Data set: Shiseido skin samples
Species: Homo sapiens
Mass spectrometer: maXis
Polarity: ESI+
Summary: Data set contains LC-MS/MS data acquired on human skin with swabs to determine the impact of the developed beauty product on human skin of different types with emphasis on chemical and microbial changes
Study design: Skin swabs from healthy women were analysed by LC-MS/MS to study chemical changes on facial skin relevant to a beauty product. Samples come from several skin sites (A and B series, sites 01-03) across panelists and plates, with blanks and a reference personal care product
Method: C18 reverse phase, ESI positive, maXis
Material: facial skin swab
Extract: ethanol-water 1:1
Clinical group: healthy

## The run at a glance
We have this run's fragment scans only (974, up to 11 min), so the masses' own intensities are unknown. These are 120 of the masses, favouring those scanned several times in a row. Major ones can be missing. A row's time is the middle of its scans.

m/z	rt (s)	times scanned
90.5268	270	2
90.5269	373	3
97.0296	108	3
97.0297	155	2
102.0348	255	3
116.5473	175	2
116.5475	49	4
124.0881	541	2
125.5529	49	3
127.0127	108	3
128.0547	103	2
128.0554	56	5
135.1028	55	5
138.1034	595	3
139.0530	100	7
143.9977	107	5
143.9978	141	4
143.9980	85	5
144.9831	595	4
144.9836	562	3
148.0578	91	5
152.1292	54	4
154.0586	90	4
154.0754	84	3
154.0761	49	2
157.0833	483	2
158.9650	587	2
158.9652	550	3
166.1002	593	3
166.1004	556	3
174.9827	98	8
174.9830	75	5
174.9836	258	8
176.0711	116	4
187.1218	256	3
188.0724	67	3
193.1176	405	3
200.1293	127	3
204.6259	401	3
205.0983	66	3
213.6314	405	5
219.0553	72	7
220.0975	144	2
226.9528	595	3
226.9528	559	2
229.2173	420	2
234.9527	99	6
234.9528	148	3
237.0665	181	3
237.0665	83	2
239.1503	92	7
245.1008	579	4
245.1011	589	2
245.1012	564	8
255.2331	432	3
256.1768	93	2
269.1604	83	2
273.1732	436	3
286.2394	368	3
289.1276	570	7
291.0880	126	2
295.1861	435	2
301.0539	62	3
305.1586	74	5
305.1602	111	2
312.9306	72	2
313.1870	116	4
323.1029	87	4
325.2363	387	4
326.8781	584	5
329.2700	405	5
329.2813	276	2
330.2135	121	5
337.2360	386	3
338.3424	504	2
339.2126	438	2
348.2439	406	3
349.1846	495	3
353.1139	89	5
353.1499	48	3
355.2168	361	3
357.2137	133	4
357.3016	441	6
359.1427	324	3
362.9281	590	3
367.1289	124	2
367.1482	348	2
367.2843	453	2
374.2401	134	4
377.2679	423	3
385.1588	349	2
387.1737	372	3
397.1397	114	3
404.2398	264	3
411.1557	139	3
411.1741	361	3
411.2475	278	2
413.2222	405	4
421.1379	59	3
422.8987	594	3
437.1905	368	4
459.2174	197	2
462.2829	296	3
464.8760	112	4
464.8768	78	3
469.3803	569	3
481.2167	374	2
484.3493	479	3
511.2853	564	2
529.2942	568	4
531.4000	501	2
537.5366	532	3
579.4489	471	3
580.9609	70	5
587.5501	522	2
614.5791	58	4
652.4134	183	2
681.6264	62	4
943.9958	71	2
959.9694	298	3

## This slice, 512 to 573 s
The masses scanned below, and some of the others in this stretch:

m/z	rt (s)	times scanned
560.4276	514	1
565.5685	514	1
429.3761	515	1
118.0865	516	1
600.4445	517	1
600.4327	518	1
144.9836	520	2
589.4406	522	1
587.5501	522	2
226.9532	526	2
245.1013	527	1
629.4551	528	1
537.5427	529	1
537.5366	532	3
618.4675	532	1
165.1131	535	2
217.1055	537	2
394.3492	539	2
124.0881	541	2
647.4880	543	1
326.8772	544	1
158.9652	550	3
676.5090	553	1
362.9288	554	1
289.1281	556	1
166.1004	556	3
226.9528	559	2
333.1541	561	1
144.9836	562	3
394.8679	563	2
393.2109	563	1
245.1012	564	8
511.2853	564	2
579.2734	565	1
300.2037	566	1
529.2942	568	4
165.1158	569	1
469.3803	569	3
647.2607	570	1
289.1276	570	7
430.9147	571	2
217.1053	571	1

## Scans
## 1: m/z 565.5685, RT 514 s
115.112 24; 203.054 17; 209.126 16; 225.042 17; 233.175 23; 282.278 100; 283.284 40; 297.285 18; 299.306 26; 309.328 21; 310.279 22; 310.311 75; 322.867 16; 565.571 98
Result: Likely N-[2-(hexadecanoylamino)ethyl]octadecanamide, CCCCCCCCCCCCCCCCCC(=O)NCCNC(=O)CCCCCCCCCCCCCCC or a close isomer (C36H72N2O2, [M+H]+). Class: Fatty Acyls. A better scan would help confirm this.
Peaks: 115.112 = C7H15O+; 282.278 = C18H36NO+; 299.306 = C18H39N2O+; 309.328 = C20H41N2+; 310.311 = C20H40NO+; 565.571 = C36H73N2O2+ precursor

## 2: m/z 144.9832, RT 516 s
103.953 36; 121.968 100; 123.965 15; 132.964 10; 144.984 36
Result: Reads as inorganic or metal-containing ion.

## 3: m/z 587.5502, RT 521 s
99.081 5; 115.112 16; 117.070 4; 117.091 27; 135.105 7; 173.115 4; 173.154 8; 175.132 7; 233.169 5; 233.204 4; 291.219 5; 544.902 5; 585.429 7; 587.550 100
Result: Likely N-[2-(hexadecanoylamino)ethyl]octadecanamide, CCCCCCCCCCCCCCCCCC(=O)NCCNC(=O)CCCCCCCCCCCCCCC or a close isomer (C36H72N2O2, [M+Na]+). Class: Fatty Acyls. This ion alone may not settle the call.
Peaks: 99.081 = C6H11O+; 115.112 = C7H15O+; 117.070 = C9H9+; 117.091 = C6H13O2+; 173.154 = C10H21O2+; 233.204 = C15H25N2+; 587.550 = C36H72N2NaO2+ precursor

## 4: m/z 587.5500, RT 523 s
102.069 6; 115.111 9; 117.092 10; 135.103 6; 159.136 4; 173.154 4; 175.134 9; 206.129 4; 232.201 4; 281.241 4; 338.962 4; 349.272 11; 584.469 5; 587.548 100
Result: Ion formula C36H72N2NaO2+; adduct and structure open. This ion alone may not settle the call.

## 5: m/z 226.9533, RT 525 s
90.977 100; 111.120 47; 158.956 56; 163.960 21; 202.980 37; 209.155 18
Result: Reads as salt cluster ion. A better scan would help confirm this.

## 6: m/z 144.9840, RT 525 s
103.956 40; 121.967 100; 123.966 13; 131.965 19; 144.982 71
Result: Tentative composition C5H2N2NaS+. A better scan would help confirm this. Much of the strong signal is not assigned to this ion.

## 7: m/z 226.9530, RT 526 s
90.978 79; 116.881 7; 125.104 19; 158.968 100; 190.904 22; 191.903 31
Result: Reads as salt cluster ion. A better scan would help confirm this.

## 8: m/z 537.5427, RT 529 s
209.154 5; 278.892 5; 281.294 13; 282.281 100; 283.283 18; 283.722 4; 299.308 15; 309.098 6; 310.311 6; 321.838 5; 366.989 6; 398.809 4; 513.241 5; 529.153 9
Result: [M+H]+ of C34H68N2O2; a weak lead is N-[2-(hexadecanoylamino)ethyl]hexadecanamide, CCCCCCCCCCCCCCCC(=O)NCCNC(=O)CCCCCCCCCCCCCCC or something close to it. Class: Fatty Acyls.
Peaks: 209.154 = C13H21O2+; 281.294 = C18H37N2+; 282.281 = C18H36NO+; 299.308 = C18H39N2O+; 310.311 = C20H40NO+

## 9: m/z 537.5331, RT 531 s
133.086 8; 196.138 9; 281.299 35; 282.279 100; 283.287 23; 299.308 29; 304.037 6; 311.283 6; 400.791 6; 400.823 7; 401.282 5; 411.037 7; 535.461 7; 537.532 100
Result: [M+H]+ of C34H68N2O2; a weak lead is N-[2-(hexadecanoylamino)ethyl]hexadecanamide, CCCCCCCCCCCCCCCC(=O)NCCNC(=O)CCCCCCCCCCCCCCC or something close to it. Class: Fatty Acyls. A better scan would help confirm this.
Peaks: 281.299 = C18H37N2+; 282.279 = C18H36NO+; 299.308 = C18H39N2O+; 537.532 = C34H69N2O2+ precursor

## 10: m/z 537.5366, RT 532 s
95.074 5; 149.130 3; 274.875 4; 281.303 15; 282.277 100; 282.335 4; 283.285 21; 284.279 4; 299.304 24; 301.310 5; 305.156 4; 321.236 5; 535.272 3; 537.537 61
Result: [M+H]+ of C34H68N2O2; a weak lead is N-[2-(hexadecanoylamino)ethyl]hexadecanamide, CCCCCCCCCCCCCCCC(=O)NCCNC(=O)CCCCCCCCCCCCCCC or something close to it.
Peaks: 282.277 = C18H36NO+; 299.304 = C18H39N2O+; 537.537 = C34H69N2O2+ precursor

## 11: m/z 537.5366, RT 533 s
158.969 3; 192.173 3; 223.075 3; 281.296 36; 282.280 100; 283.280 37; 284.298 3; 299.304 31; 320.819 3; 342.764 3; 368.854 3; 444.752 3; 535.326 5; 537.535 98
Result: [M+H]+ of C34H68N2O2; a weak lead is N-[2-(hexadecanoylamino)ethyl]hexadecanamide, CCCCCCCCCCCCCCCC(=O)NCCNC(=O)CCCCCCCCCCCCCCC or something close to it. Class: Fatty Acyls. A better scan would help confirm this.
Peaks: 281.296 = C18H37N2+; 282.280 = C18H36NO+; 299.304 = C18H39N2O+; 537.535 = C34H69N2O2+ precursor

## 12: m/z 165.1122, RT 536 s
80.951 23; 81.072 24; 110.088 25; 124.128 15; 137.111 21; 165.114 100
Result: Tentative composition C8H13N4+. A better scan would help confirm this. Much of the strong signal is not assigned to this ion.

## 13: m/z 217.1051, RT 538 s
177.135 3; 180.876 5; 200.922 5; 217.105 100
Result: Reads as inorganic or metal-containing ion. A better scan would help confirm this.

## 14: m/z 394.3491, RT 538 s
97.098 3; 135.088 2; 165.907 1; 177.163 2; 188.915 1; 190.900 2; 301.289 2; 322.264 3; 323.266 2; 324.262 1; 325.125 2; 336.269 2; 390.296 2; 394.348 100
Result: Tentative composition C28H44N+. A better scan would help confirm this.

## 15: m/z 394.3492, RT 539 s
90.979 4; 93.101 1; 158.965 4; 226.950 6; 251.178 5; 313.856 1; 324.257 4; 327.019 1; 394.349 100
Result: Tentative composition C28H44N+. A better scan would help confirm this.

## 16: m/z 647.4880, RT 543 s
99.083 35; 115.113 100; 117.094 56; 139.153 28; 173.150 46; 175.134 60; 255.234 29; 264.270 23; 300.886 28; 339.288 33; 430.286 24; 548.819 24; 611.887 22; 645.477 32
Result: Tentative composition C39H67O7+. Much of the strong signal is not assigned to this ion.

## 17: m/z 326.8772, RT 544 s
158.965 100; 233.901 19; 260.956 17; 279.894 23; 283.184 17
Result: Probably not a sample metabolite as such: salt cluster ion, C2H4O4Cl2F3Na3K+. A better scan would help confirm this.

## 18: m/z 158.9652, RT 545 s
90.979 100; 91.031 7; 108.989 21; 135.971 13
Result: Reads as salt cluster ion. A better scan would help confirm this.

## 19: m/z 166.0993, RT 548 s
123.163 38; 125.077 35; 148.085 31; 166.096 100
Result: Tentative composition C8H12N3O+. A better scan would help confirm this.

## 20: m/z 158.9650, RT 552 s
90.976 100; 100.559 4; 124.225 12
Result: Reads as salt cluster ion. A better scan would help confirm this.

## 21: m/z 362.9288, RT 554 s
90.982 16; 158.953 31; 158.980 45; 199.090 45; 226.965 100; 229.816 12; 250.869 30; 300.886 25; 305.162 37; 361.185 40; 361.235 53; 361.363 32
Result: Reads as salt cluster ion. A better scan would help confirm this.

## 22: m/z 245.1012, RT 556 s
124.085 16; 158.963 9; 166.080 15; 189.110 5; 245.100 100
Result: Tentative composition C10H14N4NaO2+.

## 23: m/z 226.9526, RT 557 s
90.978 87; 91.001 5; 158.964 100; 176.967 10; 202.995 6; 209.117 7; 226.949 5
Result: Reads as salt cluster ion.

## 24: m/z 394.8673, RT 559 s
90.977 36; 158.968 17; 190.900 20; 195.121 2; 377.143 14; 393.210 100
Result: Reads as inorganic or metal-containing ion.

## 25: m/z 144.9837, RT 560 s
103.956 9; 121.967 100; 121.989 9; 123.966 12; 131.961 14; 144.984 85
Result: Tentative composition C5H2N2NaS+. A better scan would help confirm this. Much of the strong signal is not assigned to this ion.

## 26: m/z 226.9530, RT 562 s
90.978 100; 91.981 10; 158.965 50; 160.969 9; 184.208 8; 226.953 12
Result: Reads as salt cluster ion. A better scan would help confirm this.

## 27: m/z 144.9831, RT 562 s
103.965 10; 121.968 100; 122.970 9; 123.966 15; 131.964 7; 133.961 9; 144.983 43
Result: Tentative composition C5H2N2NaS+. A better scan would help confirm this. Much of the strong signal is not assigned to this ion.

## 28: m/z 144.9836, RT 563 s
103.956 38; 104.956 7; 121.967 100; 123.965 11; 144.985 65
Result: Reads as inorganic or metal-containing ion.

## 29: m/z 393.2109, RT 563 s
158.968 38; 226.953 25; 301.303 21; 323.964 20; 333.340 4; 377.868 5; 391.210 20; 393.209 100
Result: Tentative composition C16H34NaO9+. This ion alone may not settle the call.

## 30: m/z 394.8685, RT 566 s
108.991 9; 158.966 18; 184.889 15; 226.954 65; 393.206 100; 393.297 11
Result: Reads as inorganic or metal-containing ion. A better scan would help confirm this.

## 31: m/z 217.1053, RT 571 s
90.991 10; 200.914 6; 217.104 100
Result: Reads as inorganic or metal-containing ion. A better scan would help confirm this.

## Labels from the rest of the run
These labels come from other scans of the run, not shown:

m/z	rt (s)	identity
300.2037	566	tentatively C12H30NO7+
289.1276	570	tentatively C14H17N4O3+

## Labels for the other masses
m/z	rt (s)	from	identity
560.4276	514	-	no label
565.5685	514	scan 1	likely N-[2-(hexadecanoylamino)ethyl]octadecanamide or an isomer, C36H72N2O2 [M+H]+, usually a lab contaminant
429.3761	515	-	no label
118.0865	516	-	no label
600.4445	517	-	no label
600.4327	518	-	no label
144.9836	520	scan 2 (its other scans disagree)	probably an inorganic or metal-containing ion
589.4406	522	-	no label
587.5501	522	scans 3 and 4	likely N-[2-(hexadecanoylamino)ethyl]octadecanamide or an isomer, C36H72N2O2 [M+Na]+, usually a lab contaminant
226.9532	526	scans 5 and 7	probably a salt cluster ion
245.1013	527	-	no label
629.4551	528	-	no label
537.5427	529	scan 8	tentatively N-[2-(hexadecanoylamino)ethyl]hexadecanamide or an isomer, C34H68N2O2 [M+H]+, usually a lab contaminant
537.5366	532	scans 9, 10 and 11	tentatively N-[2-(hexadecanoylamino)ethyl]hexadecanamide or an isomer, C34H68N2O2 [M+H]+, usually a lab contaminant
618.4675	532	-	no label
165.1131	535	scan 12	tentatively C8H13N4+ (the spectrum may be mixed)
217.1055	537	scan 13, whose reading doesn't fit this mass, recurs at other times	no label (perhaps background, or a peak's tail)
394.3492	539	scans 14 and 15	tentatively C28H44N+
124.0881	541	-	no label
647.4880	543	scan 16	tentatively C39H67O7+ (the spectrum may be mixed)
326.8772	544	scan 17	probably a salt cluster ion
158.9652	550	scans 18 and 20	probably a salt cluster ion
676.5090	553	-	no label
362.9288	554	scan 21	probably a salt cluster ion
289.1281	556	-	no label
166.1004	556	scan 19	tentatively C8H12N3O+
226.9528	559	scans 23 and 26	probably a salt cluster ion
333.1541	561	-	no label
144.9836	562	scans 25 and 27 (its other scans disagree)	tentatively C5H2N2NaS+ (the spectrum may be mixed)
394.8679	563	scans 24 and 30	probably an inorganic or metal-containing ion
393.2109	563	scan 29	tentatively C16H34NaO9+
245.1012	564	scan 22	tentatively C10H14N4NaO2+
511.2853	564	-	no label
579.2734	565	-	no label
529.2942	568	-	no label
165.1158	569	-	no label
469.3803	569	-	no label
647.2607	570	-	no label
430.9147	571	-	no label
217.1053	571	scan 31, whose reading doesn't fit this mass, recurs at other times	no label (perhaps background, or a peak's tail)